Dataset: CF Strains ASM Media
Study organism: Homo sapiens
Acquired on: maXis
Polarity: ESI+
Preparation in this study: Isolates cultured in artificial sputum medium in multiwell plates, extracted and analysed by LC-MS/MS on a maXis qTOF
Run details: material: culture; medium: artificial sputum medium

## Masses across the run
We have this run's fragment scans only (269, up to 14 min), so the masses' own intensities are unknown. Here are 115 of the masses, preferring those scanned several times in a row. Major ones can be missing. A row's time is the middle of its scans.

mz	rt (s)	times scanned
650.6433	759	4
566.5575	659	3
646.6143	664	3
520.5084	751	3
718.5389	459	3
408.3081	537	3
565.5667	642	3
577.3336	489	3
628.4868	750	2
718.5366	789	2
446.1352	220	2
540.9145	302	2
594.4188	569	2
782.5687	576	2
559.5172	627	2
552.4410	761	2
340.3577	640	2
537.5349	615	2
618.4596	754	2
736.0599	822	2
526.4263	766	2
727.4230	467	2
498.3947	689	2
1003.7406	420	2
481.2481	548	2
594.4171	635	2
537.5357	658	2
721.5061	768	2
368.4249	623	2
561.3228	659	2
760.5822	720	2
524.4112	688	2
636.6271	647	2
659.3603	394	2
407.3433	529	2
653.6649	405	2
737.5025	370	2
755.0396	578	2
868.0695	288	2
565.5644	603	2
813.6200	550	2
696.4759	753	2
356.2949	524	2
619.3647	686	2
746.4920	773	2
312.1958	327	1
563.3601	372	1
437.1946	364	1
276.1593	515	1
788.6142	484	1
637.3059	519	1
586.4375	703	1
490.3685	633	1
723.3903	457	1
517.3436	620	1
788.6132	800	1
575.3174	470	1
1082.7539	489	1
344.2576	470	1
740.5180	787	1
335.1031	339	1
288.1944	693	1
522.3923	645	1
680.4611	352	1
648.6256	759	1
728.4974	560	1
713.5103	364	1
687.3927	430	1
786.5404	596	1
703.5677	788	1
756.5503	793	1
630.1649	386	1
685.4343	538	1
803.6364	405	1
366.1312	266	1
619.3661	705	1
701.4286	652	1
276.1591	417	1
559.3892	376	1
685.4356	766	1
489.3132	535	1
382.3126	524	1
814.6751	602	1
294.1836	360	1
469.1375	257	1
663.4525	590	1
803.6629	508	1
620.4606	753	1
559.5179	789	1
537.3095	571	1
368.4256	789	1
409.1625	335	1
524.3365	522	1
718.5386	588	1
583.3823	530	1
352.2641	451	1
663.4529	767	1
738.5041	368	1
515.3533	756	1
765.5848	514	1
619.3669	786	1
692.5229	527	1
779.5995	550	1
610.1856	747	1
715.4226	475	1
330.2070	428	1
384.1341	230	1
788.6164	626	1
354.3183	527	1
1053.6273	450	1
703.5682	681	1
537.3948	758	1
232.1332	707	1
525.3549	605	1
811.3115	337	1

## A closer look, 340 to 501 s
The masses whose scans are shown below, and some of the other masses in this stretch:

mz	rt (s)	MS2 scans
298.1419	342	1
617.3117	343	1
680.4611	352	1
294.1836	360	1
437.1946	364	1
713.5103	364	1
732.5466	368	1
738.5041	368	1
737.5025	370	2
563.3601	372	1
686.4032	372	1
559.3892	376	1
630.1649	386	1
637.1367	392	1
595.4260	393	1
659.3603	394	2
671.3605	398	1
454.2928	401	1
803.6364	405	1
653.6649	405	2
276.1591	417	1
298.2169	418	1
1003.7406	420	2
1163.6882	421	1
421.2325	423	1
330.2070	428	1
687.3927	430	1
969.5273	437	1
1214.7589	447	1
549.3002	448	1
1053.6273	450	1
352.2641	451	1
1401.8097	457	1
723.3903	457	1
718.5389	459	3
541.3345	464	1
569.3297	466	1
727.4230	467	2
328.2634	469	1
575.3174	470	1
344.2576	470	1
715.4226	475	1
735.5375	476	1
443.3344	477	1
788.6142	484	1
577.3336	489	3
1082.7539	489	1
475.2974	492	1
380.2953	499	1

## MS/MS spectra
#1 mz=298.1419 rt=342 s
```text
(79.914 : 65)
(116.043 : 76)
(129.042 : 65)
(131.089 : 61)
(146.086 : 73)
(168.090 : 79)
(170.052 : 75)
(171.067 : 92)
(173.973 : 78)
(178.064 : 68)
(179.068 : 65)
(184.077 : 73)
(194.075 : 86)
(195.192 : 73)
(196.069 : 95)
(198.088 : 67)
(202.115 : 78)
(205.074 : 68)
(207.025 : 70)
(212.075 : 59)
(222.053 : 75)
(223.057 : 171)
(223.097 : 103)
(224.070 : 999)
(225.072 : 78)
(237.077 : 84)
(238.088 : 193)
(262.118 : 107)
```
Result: C18H20NO3+; most likely C18H19NO3 as [M+H]+. No structure assigned. This scan alone may not settle the call.
Annotated peaks:
- m/z 238.088 C15H12NO2+ loss of C3H8O
- m/z 224.070 C14H10NO2+ loss of C4H10O
- m/z 184.077 C12H10NO+
- m/z 178.064 C13H8N+

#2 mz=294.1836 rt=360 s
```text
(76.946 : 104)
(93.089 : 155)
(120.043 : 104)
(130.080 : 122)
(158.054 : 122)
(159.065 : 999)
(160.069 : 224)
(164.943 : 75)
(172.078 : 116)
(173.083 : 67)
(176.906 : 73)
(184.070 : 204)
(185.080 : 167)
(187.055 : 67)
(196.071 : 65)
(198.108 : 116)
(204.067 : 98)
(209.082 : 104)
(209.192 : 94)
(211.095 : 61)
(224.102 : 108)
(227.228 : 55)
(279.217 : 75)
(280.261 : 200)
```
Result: Tentative composition C20H24NO+. This scan alone may not settle the call. Some main peaks are unassigned, so the spectrum may be mixed.

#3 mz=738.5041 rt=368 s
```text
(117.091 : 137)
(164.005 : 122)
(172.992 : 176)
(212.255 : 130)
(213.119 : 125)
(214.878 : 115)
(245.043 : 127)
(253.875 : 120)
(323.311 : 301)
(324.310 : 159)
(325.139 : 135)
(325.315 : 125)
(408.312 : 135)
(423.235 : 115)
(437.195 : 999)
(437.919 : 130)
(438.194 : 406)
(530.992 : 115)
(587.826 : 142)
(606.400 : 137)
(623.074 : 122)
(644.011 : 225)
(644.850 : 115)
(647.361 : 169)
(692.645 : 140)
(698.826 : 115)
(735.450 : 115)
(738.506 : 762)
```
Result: Tentative composition C41H73NO8P+. This scan alone may not settle the call.

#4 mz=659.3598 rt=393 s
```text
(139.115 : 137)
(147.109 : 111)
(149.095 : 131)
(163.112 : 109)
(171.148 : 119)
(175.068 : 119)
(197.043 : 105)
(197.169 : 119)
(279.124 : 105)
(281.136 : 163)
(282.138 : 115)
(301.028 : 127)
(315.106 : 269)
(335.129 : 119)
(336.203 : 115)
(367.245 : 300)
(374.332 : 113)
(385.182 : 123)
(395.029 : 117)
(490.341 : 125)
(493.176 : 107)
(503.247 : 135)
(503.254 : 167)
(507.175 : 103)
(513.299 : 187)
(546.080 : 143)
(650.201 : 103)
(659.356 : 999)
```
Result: Tentative composition C31H56NaO13+. This scan alone may not settle the call.

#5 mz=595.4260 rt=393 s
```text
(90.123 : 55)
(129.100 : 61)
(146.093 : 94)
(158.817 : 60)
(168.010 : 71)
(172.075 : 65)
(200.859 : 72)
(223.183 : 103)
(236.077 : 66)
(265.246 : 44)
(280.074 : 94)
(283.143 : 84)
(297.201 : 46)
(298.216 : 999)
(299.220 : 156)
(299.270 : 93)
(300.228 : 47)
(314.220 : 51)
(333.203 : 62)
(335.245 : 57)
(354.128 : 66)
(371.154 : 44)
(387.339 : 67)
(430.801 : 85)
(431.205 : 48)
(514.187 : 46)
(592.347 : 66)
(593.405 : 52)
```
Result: Tentative composition C40H55N2O2+. This scan alone may not settle the call.
Annotated peaks:
- m/z 387.339 C25H43N2O+
- m/z 299.270 C17H35N2O2+
- m/z 298.216 C20H28NO+
- m/z 283.143 C17H19N2O2+
- m/z 172.075 C11H10NO+

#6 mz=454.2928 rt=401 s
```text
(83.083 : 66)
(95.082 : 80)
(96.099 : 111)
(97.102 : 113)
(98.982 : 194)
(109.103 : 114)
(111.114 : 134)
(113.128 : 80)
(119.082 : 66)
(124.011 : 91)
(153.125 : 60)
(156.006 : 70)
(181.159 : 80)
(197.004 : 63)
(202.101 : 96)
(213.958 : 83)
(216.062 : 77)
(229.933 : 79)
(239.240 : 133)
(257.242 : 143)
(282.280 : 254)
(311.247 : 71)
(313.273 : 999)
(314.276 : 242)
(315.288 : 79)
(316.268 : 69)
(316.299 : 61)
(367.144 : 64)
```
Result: lysophosphatidylethanolamine; LPE 16:0; C21H44NO7P; [M+H]+. Branching and the place of the chain on the backbone are not determined.
Annotated peaks:
- m/z 315.288 C19H39O3+
- m/z 313.273 C19H37O3+
- m/z 282.280 C18H36NO+
- m/z 216.062 C5H15NO6P+
- m/z 181.159 C12H21O+
- m/z 156.006 C2H7NO5P+
- m/z 97.102 C7H13+

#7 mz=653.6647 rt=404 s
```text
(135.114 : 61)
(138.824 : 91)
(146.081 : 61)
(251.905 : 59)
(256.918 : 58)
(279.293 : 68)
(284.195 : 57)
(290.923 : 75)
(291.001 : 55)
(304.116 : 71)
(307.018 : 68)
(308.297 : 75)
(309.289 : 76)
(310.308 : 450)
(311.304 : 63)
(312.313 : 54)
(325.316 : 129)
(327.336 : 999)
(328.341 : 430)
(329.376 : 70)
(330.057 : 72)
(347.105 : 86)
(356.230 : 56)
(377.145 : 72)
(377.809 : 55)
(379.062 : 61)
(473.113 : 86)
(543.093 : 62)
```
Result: Tentative composition C40H85N4O2+. This scan alone may not settle the call.
Annotated peaks:
- m/z 327.336 C20H43N2O+
- m/z 311.304 C19H39N2O+
- m/z 310.308 C20H40NO+
- m/z 309.289 C19H37N2O+
- m/z 308.297 C20H38NO+
- m/z 135.114 C5H15N2O2+

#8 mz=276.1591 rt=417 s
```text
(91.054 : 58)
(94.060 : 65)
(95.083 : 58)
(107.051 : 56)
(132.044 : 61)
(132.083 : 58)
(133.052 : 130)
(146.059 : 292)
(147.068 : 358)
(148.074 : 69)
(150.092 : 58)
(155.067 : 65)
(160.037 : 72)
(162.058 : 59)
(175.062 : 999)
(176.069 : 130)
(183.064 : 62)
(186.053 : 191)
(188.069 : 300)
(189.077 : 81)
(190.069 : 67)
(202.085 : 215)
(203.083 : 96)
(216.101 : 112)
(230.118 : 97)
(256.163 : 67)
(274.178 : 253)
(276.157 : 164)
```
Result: C16H22NO3+; most likely C16H21NO3 as [M+H]+. No structure assigned.
Annotated peaks:
- m/z 276.157 C16H22NO3+ (precursor)
- m/z 230.118 C14H16NO2+ loss of C2H6O
- m/z 216.101 C13H14NO2+ loss of C3H8O
- m/z 202.085 C12H12NO2+ loss of C4H10O
- m/z 150.092 C9H12NO+
- m/z 146.059 C9H8NO+
- m/z 132.044 C8H6NO+
- m/z 107.051 C7H7O+
- m/z 91.054 C7H7+
Candidates for C16H21NO3 [M+H]+, with the chance of each:
- 3-hydroxy-2-(7-hydroxyheptyl)-1H-quinolin-4-one, OCCCCCCCc1nc2ccccc2c(O)c1O (in silico), p=0.14
- none of these, p=0.86

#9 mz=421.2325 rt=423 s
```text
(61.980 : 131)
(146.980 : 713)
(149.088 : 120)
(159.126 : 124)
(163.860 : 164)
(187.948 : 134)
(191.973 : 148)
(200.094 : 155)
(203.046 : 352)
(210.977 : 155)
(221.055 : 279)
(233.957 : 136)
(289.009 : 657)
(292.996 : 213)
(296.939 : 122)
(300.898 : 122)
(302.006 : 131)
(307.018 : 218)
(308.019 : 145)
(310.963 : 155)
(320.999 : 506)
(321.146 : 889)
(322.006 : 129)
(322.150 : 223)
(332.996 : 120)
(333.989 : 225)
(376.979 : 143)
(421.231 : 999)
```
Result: [M+Na]+ of C18H39O7P; best candidate, uncertain: Tri(butoxyethyl)phosphate, CCCCOCCOP(=O)(OCCOCCCC)OCCOCCCC. Some main peaks are unassigned, so the spectrum may be mixed.

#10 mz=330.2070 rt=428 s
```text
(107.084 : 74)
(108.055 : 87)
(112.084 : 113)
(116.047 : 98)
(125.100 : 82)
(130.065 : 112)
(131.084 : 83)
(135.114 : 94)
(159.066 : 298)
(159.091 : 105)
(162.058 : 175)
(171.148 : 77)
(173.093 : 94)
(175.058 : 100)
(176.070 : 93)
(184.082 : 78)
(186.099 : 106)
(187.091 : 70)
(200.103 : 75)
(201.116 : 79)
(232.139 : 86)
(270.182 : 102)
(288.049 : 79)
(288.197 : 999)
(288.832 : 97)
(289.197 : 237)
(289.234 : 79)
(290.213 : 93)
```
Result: C20H28NO3+; most likely C20H27NO3 as [M+H]+. No structure assigned.

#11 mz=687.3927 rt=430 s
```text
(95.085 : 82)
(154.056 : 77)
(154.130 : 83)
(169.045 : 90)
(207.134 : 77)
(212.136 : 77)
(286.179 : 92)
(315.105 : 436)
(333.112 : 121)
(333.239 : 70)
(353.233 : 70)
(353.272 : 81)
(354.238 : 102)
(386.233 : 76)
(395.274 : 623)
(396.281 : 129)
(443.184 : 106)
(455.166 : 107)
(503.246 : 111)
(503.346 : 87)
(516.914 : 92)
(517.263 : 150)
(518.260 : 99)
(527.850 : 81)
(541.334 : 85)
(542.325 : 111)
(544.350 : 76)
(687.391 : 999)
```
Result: Tentative composition C33H60NaO13+.
Annotated peaks:
- m/z 687.391 C33H60NaO13+ (precursor)
- m/z 541.334 C27H50NaO9+
- m/z 395.274 C21H40NaO5+
- m/z 333.239 C19H34NaO3+
- m/z 207.134 C11H20NaO2+
- m/z 95.085 C7H11+

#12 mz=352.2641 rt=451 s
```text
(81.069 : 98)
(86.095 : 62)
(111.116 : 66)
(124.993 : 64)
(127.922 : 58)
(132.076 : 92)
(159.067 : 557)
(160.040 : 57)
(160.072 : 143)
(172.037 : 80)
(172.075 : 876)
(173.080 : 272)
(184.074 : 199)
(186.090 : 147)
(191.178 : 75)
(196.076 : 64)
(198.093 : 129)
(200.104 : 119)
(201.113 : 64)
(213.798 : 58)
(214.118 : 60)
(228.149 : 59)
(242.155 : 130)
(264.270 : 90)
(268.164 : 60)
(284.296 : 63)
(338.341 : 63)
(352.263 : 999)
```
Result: Tentative composition C24H34NO+.
Annotated peaks:
- m/z 352.263 C24H34NO+ (precursor)
- m/z 242.155 C16H20NO+
- m/z 198.093 C13H12NO+
- m/z 196.076 C13H10NO+
- m/z 186.090 C12H12NO+
- m/z 172.075 C11H10NO+
- m/z 111.116 C8H15+
- m/z 86.095 C5H12N+
- m/z 81.069 C6H9+
Candidates for C24H33NO [M+H]+, with the chance of each:
- 2-pentadeca-6,9-dienyl-1H-quinolin-4-one, CCCCCC=CCC=CCCCCCc1cc(=O)c2ccccc2[nH]1, p=0.45
- 1-methyl-2-[(5Z,8Z)-tetradeca-5,8-dienyl]quinolin-4-one, CCCCCC=CCC=CCCCCc1cc(=O)c2ccccc2n1C, p=0.08
- 1-methyl-2-[(1E,3E)-tetradeca-1,3-dienyl]quinolin-4-one, CCCCCCCCCCC=CC=Cc1cc(=O)c2ccccc2n1C, p=0.07
- none of these, p=0.40

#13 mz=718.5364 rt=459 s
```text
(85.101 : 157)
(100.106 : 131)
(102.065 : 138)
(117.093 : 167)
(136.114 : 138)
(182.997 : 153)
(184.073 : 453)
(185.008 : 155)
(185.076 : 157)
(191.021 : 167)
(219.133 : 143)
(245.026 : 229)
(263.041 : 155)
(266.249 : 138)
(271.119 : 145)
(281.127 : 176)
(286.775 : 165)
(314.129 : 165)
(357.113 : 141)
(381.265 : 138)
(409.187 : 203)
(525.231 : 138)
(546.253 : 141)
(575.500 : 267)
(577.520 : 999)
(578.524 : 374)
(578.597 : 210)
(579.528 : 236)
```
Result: Tentative composition C39H77NO8P+.

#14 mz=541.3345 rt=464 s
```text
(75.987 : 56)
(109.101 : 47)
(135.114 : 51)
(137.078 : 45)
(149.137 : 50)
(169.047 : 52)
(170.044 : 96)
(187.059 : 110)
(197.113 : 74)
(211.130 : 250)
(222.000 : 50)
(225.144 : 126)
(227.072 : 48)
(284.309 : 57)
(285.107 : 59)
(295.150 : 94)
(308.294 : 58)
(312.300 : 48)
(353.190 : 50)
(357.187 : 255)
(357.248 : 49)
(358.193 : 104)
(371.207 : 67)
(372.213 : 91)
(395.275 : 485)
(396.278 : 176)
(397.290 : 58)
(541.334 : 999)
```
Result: Tentative composition C27H50NaO9+.
Annotated peaks:
- m/z 541.334 C27H50NaO9+ (precursor)
- m/z 397.290 C21H42NaO5+
- m/z 395.275 C21H40NaO5+
- m/z 357.187 C16H30NaO7+
- m/z 225.144 C11H22NaO3+
- m/z 211.130 C10H20NaO3+
- m/z 197.113 C9H18NaO3+
- m/z 169.047 C6H10NaO4+
- m/z 109.101 C8H13+
Candidates for C27H50O9 [M+Na]+, with the chance of each:
- CCCCCCCC(CC(=O)OC(CCCCCCC)CC(=O)O)OCC1OC(C)C(O)C(O)C1O, p=0.13
- CCCCCCCC(COC1OC(C)C(O)C(O)C1O)CC(=O)OC(CCCCCCC)CC(=O)O, p=0.11
- CCCCCCCCC(CC(=O)OC(CCCCCCC)CC(=O)O)OC1OC(C)C(O)C(O)C1O, p=0.05
- CCCCCCCC(CC(=O)O)OC(=O)CC(CCCCCCC)OC1CC(OC)C(O)C(O)C1O, p=0.04
- none of these, p=0.67

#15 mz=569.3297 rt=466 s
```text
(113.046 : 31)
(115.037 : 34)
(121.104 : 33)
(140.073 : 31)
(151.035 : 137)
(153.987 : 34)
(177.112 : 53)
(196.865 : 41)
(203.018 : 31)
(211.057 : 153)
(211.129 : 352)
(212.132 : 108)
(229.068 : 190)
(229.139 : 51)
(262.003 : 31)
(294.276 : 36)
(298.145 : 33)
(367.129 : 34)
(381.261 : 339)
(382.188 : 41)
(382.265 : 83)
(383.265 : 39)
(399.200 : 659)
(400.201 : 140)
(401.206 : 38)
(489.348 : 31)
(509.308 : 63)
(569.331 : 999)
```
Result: Tentative composition C28H50NaO10+.
Annotated peaks:
- m/z 569.331 C28H50NaO10+ (precursor)
- m/z 509.308 C26H46NaO8+ loss of C2H4O2
- m/z 229.068 C8H14NaO6+
- m/z 211.057 C8H12NaO5+
- m/z 177.112 C8H17O4+
- m/z 115.037 C3H8NaO3+

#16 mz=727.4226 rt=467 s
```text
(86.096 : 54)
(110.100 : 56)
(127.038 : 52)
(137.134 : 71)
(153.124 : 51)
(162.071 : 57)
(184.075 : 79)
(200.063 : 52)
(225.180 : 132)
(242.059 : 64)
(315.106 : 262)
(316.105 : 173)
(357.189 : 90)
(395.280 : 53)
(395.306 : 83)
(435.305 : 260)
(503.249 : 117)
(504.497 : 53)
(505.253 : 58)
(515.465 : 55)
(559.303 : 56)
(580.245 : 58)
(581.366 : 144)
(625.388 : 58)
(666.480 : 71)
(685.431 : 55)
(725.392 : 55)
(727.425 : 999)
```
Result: Losses from the precursor: C6H10O4 to 581.366. Low-mass fragments fit 137.134 C10H17+, 86.096 C5H12N+. No confident formula. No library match.

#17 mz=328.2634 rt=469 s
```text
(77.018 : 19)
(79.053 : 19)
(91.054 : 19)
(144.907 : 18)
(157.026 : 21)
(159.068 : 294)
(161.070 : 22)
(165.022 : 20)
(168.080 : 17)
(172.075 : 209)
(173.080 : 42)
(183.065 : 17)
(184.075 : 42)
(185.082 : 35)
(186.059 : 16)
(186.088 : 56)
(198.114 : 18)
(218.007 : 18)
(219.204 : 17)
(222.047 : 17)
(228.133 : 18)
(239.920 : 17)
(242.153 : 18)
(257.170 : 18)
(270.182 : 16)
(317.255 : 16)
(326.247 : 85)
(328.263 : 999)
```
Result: C22H34NO+; most likely C22H33NO as [M+H]+. No structure assigned. Likely class: Quinolines and derivatives.
Annotated peaks:
- m/z 328.263 C22H34NO+ (precursor)
- m/z 242.153 C16H20NO+ loss of C6H14
- m/z 172.075 C11H10NO+
- m/z 168.080 C12H10N+
- m/z 91.054 C7H7+
- m/z 79.053 C6H7+
Candidates for C22H33NO [M+H]+, with the chance of each:
- 2-Tridecyl-1H-quinolin-4-one, CCCCCCCCCCCCCc1cc(=O)c2ccccc2[nH]1, p=0.15
- none of these, p=0.85

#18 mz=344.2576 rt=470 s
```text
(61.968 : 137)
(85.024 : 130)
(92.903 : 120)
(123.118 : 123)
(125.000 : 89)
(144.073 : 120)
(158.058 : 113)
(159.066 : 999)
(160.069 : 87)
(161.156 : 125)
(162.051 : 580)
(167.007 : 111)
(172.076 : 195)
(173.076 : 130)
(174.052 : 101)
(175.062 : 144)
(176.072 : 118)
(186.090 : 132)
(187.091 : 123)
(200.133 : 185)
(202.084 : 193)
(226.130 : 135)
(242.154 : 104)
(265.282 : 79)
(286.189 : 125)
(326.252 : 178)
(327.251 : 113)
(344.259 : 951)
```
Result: Tentative composition C22H34NO2+.

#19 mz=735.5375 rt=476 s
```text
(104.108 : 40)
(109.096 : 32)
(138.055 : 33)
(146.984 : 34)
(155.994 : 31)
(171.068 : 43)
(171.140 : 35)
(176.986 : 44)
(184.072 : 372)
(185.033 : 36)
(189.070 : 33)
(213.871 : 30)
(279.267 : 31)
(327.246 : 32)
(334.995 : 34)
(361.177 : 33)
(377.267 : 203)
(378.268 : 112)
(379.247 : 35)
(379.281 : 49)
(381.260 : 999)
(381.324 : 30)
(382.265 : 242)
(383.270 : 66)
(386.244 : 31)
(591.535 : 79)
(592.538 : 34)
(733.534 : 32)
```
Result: Tentative composition C42H76N2O6P+. This scan alone may not settle the call.
Annotated peaks:
- m/z 381.260 C29H33+
- m/z 104.108 C5H14NO+

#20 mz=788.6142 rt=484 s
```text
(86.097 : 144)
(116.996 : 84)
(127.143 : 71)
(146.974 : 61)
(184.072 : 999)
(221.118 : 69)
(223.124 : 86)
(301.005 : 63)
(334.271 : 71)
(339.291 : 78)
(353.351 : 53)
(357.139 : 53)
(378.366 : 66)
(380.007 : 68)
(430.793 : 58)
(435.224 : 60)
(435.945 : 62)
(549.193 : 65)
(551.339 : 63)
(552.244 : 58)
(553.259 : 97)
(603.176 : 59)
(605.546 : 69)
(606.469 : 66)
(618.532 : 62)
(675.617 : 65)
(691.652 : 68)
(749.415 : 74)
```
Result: Fragments are those of a phosphatidylcholine. Mass fits PC 36:1, C44H86NO8P, as [M+H]+.
Annotated peaks:
- m/z 339.291 C21H39O3+
- m/z 221.118 C13H17O3+
- m/z 184.072 C5H15NO4P+
- m/z 86.097 C5H12N+

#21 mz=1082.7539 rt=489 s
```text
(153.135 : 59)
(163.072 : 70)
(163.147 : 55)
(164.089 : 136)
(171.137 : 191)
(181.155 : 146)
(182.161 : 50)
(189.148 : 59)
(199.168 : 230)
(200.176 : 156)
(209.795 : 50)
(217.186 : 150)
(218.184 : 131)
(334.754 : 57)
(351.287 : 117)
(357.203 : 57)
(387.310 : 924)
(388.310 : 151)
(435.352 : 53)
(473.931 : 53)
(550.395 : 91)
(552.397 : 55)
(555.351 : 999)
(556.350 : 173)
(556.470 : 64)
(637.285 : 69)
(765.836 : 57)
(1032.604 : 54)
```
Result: Ion formula C56H108NO18+; adduct and structure open. Likely class: Fatty Acyls. Another ion of the same compound would help confirm this.
Annotated peaks:
- m/z 387.310 C22H43O5+
- m/z 351.287 C22H39O3+
- m/z 199.168 C12H23O2+
- m/z 189.148 C10H21O3+
- m/z 171.137 C10H19O2+
- m/z 163.147 C12H19+

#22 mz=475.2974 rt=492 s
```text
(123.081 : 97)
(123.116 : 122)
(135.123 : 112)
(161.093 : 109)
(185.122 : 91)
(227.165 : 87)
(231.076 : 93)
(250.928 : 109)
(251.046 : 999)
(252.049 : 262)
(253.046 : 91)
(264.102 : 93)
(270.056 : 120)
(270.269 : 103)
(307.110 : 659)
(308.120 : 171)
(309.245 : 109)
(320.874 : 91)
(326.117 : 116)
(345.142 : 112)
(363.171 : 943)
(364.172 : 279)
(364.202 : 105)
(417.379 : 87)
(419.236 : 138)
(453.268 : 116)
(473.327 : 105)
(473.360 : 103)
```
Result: Tentative composition C28H44O4P+. Likely class: Organic phosphoric acids and derivatives.
Annotated peaks:
- m/z 419.236 C24H36O4P+ loss of C4H8
- m/z 363.171 C20H28O4P+
- m/z 307.110 C16H20O4P+
- m/z 251.046 C12H12O4P+
- m/z 123.116 C9H15+
- m/z 123.081 C8H11O+
Candidates for C28H43O4P [M+H]+, with the chance of each:
- CC(C)(C)CC(C)(C)c1ccc(OP(=O)(O)Oc2ccc(C(C)(C)CC(C)(C)C)cc2)cc1, p=0.19
- bis(4-tert-butylphenyl) 2-ethylhexyl phosphate, CCCCC(CC)COP(=O)(Oc1ccc(C(C)(C)C)cc1)Oc1ccc(C(C)(C)C)cc1, p=0.09
- bis(2,4-ditert-butylphenyl) hydrogen phosphate, CC(C)(C)c1ccc(OP(=O)(O)Oc2ccc(C(C)(C)C)cc2C(C)(C)C)c(C(C)(C)C)c1, p=0.07
- bis(4-octylphenyl) hydrogen phosphate, CCCCCCCCc1ccc(OP(=O)(O)Oc2ccc(CCCCCCCC)cc2)cc1, p=0.06
- 2-hexyldecyl diphenyl phosphate, CCCCCCCCC(CCCCCC)COP(=O)(Oc1ccccc1)Oc1ccccc1, p=0.06
- none of these, p=0.53

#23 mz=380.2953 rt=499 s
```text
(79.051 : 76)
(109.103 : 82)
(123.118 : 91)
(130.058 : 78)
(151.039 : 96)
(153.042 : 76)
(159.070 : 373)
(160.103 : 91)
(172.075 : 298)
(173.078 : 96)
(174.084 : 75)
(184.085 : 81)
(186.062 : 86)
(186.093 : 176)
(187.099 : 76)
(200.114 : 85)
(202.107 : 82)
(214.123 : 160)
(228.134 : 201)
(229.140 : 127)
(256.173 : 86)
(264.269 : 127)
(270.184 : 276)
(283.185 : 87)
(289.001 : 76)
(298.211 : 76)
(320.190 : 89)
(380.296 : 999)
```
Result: Tentative composition C26H38NO+. This scan alone may not settle the call.

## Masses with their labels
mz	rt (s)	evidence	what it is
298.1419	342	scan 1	probably C18H19NO3 [M+H]+
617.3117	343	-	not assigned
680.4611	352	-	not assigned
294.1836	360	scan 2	tentatively C20H24NO+ (the spectrum may be mixed)
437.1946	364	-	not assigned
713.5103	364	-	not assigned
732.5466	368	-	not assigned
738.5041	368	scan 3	tentatively C41H73NO8P+
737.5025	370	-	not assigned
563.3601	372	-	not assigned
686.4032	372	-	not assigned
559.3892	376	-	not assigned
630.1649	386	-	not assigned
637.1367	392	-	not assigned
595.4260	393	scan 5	tentatively C40H55N2O2+
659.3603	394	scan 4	tentatively C31H56NaO13+
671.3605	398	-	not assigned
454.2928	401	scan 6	LPE 16:0, C21H44NO7P [M+H]+
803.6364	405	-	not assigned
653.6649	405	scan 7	tentatively C40H85N4O2+
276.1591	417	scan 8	probably C16H21NO3 [M+H]+
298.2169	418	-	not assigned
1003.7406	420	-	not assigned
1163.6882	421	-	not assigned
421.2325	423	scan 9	tentatively Tri(butoxyethyl)phosphate, C18H39O7P [M+Na]+ (the spectrum may be mixed), usually a lab contaminant
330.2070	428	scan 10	probably C20H27NO3 [M+H]+
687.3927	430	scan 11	tentatively C33H60NaO13+
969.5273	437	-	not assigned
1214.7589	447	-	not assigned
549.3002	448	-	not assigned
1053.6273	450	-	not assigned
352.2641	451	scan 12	tentatively C24H34NO+
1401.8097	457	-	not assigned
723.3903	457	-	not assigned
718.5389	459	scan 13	tentatively C39H77NO8P+
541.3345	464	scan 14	tentatively C27H50NaO9+
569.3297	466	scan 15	tentatively C28H50NaO10+
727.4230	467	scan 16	not assigned
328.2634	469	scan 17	probably C22H33NO [M+H]+
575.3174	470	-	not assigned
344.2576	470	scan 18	tentatively C22H34NO2+
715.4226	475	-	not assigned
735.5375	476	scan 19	tentatively C42H76N2O6P+
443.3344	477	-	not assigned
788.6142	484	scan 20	PC 36:1, C44H86NO8P [M+H]+
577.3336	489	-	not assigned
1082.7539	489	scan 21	probably C56H108NO18+
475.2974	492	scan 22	tentatively C28H44O4P+
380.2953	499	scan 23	tentatively C26H38NO+